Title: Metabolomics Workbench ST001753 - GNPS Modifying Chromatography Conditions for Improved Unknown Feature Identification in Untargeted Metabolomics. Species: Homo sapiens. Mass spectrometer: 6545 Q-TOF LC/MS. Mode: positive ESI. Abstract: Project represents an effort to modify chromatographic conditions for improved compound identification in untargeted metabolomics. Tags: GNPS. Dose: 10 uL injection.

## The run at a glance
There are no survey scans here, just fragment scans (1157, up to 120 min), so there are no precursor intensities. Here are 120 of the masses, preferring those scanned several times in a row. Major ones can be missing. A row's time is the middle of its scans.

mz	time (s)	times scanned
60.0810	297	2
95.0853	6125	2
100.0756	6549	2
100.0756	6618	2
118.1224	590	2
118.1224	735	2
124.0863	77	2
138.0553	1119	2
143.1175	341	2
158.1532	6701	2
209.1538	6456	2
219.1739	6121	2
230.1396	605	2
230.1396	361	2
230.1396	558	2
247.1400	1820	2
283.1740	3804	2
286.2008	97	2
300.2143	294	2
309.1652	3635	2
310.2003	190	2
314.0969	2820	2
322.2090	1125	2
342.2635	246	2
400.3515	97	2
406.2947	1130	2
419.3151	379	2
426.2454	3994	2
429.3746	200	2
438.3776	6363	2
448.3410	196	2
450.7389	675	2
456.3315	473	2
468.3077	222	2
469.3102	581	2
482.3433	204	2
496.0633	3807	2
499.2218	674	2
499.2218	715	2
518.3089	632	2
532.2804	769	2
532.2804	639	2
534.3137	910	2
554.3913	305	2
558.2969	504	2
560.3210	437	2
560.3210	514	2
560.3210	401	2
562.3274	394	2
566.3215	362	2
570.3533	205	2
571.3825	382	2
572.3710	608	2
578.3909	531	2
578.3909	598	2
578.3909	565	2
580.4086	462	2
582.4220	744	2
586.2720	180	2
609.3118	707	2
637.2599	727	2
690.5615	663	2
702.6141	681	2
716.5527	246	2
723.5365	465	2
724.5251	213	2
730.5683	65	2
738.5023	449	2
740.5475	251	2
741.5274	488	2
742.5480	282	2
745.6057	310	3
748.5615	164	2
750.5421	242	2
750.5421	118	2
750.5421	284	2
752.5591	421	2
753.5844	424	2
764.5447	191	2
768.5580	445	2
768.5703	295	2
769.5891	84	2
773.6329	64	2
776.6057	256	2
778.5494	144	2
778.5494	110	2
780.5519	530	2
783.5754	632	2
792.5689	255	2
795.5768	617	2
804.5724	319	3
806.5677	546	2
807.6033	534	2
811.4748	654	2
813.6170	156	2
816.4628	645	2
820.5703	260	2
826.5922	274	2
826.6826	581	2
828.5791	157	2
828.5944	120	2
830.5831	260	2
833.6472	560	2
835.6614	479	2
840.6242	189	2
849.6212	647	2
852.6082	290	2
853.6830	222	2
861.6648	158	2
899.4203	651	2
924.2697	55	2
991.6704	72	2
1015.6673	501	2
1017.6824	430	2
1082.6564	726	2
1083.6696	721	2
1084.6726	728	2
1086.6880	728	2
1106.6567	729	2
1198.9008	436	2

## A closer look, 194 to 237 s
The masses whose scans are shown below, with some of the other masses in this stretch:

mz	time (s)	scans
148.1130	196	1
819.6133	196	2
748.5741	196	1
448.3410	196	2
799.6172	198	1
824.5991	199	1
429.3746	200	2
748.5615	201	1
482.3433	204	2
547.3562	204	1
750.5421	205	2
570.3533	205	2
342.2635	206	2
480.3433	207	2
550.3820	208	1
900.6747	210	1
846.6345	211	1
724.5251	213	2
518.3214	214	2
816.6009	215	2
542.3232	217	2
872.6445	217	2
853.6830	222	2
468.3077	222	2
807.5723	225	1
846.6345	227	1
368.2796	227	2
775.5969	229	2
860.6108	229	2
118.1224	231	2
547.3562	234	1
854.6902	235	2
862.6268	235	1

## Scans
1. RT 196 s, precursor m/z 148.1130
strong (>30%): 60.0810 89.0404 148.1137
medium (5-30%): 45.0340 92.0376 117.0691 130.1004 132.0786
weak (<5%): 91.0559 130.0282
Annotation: Neutral losses: C3H9N to 89.0404. Small ions: 117.0691 C9H9+. Formula: undetermined. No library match.

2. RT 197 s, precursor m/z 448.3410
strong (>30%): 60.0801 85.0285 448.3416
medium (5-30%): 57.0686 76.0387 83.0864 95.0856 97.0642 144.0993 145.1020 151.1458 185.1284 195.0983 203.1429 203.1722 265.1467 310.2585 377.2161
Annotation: Ion formula C27H46NO4+; adduct and structure open.
Peaks:
448.3416 C27H46NO4+ precursor
203.1429 C14H19O+
97.0642 C6H9O+
95.0856 C7H11+
85.0285 C4H5O2+
76.0387 C2H6NO2+
60.0801 C3H10N+

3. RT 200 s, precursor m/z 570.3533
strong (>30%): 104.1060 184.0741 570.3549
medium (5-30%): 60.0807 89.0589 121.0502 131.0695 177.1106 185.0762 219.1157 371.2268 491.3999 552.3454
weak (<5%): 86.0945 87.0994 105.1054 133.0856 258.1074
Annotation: LPC 22:5, C30H52NO7P, [M+H]+; lysophosphatidylcholine by its class-specific fragments.
Peaks:
570.3549 C30H53NO7P+ precursor
552.3454 C30H51NO6P+
219.1157 C17H15+
131.0695 C6H11O3+
121.0502 C4H9O4+
104.1060 C5H14NO+
60.0807 C3H10N+

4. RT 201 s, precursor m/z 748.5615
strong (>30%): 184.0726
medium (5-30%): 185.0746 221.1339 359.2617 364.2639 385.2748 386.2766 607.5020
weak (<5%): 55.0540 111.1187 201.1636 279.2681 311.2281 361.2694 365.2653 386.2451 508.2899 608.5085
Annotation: A weak lead: LPC 36:5, C44H80NO7P, [M+H-H2O]+.
Peaks:
607.5020 C34H72O6P+
364.2639 C25H34NO+
359.2617 C26H33N+•
55.0540 C4H7+

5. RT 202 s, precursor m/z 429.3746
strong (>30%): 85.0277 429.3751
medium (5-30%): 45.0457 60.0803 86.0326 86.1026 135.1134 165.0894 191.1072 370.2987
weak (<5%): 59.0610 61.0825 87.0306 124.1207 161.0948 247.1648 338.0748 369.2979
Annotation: Small ions: 85.0277 C4H5O2+, 60.0803 C3H10N+, 59.0610 C2H7N2+. Formula: undetermined. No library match.

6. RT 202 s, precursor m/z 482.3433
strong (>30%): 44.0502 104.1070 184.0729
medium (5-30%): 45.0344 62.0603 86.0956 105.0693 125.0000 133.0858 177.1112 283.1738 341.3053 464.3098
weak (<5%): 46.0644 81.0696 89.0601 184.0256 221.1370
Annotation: Small ions: 133.0858 C6H13O3+, 105.0693 C8H9+, 104.1070 C5H14NO+, 86.0956 C5H12N+, 62.0603 C2H8NO+, 44.0502 C2H6N+. Formula: undetermined. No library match.

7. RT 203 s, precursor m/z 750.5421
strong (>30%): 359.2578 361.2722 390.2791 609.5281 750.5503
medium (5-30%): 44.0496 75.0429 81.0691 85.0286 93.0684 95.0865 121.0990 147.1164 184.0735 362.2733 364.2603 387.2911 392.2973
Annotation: Ion formula C43H77NO7P+; adduct and structure open. Class: Glycerophospholipids.
Peaks:
390.2791 C27H36NO+
364.2603 C18H39NO4P+
361.2722 C23H37O3+
359.2578 C23H35O3+
147.1164 C11H15+
85.0286 C4H5O2+
81.0691 C6H9+
75.0429 C3H7O2+
44.0496 C2H6N+

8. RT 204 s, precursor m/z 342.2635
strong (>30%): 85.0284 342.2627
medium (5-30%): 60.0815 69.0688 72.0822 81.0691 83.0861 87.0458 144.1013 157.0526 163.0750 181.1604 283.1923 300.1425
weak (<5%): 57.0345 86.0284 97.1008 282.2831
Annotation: Ion formula C19H36NO4+; adduct and structure open. Class: Fatty Acyls.
Peaks:
342.2627 C19H36NO4+ precursor
163.0750 C10H11O2+
144.1013 C7H14NO2+
97.1008 C7H13+
85.0284 C4H5O2+
83.0861 C6H11+
81.0691 C6H9+
69.0688 C5H9+
60.0815 C3H10N+

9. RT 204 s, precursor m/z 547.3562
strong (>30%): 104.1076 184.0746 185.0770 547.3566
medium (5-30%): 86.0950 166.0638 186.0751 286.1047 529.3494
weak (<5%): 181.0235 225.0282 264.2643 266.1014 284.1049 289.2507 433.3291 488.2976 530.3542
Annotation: Small ions: 104.1076 C5H14NO+. Formula candidates: C27H51N2O9+, score 0.16. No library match.

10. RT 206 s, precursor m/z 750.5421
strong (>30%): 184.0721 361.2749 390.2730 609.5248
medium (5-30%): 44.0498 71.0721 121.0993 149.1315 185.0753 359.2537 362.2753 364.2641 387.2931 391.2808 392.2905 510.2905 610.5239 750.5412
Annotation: Ion formula C43H77NO7P+; adduct and structure open. Class: Glycerophospholipids.
Peaks:
750.5412 C43H77NO7P+ precursor
609.5248 C41H69O3+
392.2905 C20H43NO4P+
387.2931 C28H37N+•
364.2641 C25H34NO+
149.1315 C11H17+
44.0498 C2H6N+

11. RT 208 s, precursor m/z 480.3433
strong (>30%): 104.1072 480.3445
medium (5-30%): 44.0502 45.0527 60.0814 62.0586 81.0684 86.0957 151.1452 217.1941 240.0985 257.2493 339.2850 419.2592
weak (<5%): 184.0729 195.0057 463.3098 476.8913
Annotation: Likely the lipid LPC O-16:1 (C24H50NO6P, [M+H]+).
Peaks:
480.3445 C24H51NO6P+ precursor
240.0985 C8H19NO5P+
217.1941 C16H25+
195.0057 C5H8O6P+
104.1072 C5H14NO+
86.0957 C5H12N+
60.0814 C3H10N+
44.0502 C2H6N+

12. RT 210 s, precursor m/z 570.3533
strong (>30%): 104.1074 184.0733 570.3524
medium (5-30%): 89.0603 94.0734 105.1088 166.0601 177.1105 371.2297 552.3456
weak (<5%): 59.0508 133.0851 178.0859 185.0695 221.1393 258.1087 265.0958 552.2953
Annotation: Fragments are those of a lysophosphatidylcholine. Mass fits LPC 22:5, C30H52NO7P, as [M+H]+. The chain is known only by its carbons and double bonds.
Peaks:
570.3524 C30H53NO7P+ precursor
552.3456 C30H51NO6P+
258.1087 C8H21NO6P+
104.1074 C5H14NO+

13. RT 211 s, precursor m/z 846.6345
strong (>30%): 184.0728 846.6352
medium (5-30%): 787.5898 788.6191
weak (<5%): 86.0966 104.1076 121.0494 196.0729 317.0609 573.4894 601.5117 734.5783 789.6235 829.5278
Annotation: ether phosphatidylcholine; PC O-42:7; C50H88NO7P; [M+H]+.
Peaks:
846.6352 C50H89NO7P+ precursor
121.0494 C4H9O4+

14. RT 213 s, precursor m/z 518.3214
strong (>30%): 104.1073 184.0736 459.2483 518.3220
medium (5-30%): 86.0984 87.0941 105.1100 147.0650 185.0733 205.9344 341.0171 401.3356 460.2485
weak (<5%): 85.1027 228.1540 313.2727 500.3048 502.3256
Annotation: Likely the lipid LPC 16:0 (C24H50NO7P, [M+Na]+).
Peaks:
518.3220 C24H50NNaO7P+ precursor
459.2483 C21H41NaO7P+
313.2727 C19H37O3+
147.0650 C6H11O4+
104.1073 C5H14NO+

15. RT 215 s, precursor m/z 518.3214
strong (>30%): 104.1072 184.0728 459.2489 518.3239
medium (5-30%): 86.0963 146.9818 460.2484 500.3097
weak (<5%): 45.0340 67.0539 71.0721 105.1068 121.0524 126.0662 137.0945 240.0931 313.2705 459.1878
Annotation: [M+Na]+ of C24H50NO7P. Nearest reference: LPC 16:0; the fit is partial. Class: lysophosphatidylcholine.
Peaks:
518.3239 C24H50NNaO7P+ precursor
459.2489 C21H41NaO7P+
146.9818 C2H5NaO4P+
104.1072 C5H14NO+
86.0963 C5H12N+

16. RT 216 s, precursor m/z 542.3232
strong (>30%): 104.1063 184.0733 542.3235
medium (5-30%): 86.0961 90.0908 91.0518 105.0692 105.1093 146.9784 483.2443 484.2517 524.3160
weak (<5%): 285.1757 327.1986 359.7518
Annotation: Likely the lipid LPC 20:5 (C28H48NO7P, [M+H]+).
Peaks:
542.3235 C28H49NO7P+ precursor
105.0692 C8H9+
104.1063 C5H14NO+
90.0908 C4H12NO+
86.0961 C5H12N+

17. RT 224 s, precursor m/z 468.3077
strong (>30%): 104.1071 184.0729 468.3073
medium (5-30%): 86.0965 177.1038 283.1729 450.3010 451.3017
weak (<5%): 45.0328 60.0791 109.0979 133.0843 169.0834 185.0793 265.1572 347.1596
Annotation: Fragments are those of a lysophosphatidylcholine. Mass fits LPC 14:0, C22H46NO7P, as [M+H]+.
Peaks:
468.3073 C22H47NO7P+ precursor
104.1071 C5H14NO+
86.0965 C5H12N+
45.0328 C2H5O+

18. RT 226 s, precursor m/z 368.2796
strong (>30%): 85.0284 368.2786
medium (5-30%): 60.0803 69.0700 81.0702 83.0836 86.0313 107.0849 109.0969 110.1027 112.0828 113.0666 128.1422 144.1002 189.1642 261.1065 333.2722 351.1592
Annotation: CAR 14:2, C21H37NO4, [M+H]+; acylcarnitine by its class-specific fragments.
Peaks:
368.2786 C21H38NO4+ precursor
189.1642 C14H21+
128.1422 C8H18N+
107.0849 C8H11+
85.0284 C4H5O2+
81.0702 C6H9+
69.0700 C5H9+
60.0803 C3H10N+

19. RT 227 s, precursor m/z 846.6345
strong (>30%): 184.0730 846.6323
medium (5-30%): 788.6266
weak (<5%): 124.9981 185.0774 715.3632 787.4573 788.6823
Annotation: Level 3: PC O-42:7 | C50H88NO7P | [M+H]+. Sum composition; the individual chains are not resolved.
Peaks:
846.6323 C50H89NO7P+ precursor
788.6266 C48H87NO5P+

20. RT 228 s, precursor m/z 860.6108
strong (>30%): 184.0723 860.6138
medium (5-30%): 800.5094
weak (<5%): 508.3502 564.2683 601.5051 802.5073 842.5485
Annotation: Lipid: PC 42:7 (C50H86NO8P, [M+H]+).

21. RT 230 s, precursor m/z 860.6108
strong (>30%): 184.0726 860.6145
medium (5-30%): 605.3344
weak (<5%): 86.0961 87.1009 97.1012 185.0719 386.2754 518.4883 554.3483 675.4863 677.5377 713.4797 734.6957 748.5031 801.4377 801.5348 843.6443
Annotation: Ion C50H87NO8P+, likely [M+H]+ of C50H86NO8P; structure open. Class: Glycerophospholipids.
Peaks:
860.6145 C50H87NO8P+ precursor
97.1012 C7H13+
86.0961 C5H12N+

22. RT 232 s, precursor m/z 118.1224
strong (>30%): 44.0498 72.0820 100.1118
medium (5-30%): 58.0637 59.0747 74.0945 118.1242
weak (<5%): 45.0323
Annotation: [M+H]+ of N,N-Diethylethanolamine (C6H15NO); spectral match. CCN(CC)CCO. Compound class: Organic nitrogen compounds > Organonitrogen compounds.
Peaks:
100.1118 C6H14N+
44.0498 C2H6N+

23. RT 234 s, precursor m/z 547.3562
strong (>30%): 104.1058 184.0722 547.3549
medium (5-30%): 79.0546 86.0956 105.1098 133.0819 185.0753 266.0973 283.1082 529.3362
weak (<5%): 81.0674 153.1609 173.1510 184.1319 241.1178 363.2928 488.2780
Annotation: Small ions: 86.0956 C5H12N+, 79.0546 C6H7+. Formula: undetermined. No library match.

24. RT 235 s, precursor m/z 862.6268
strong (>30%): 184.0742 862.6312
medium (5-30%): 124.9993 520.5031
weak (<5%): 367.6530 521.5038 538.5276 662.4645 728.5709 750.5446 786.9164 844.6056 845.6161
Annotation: Level 3: PC 42:6 | C50H88NO8P | [M+H]+.
Peaks:
862.6312 C50H89NO8P+ precursor
750.5446 C43H77NO7P+
124.9993 C2H6O4P+

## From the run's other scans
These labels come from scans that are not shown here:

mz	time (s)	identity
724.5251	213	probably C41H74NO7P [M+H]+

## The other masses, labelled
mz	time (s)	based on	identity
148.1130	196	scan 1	unassigned
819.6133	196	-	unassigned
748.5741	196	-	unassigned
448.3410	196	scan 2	C27H46NO4+
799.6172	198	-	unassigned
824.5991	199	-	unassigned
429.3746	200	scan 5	unassigned
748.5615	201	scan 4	tentatively LPC 36:5, C44H80NO7P [M+H-H2O]+
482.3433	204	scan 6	unassigned
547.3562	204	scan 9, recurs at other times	unassigned (perhaps background, or a peak's tail)
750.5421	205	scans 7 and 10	C43H77NO7P+
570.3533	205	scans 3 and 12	LPC 22:5, C30H52NO7P [M+H]+
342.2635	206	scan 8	C19H36NO4+
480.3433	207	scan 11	likely LPC O-16:1, C24H50NO6P [M+H]+
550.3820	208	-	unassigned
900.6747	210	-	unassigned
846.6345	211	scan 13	PC O-42:7, C50H88NO7P [M+H]+
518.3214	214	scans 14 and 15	likely LPC 16:0, C24H50NO7P [M+Na]+
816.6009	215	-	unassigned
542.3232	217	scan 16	likely LPC 20:5, C28H48NO7P [M+H]+
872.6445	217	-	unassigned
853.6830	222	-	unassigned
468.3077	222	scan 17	LPC 14:0, C22H46NO7P [M+H]+
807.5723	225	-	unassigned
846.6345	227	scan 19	PC O-42:7, C50H88NO7P [M+H]+
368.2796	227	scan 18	CAR 14:2, C21H37NO4 [M+H]+
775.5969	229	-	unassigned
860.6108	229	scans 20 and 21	PC 42:7, C50H86NO8P [M+H]+
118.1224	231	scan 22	putatively N,N-Diethylethanolamine, C6H15NO [M+H]+, usually a lab contaminant
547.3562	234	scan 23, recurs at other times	unassigned (perhaps background, or a peak's tail)
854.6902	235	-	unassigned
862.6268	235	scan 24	PC 42:6, C50H88NO8P [M+H]+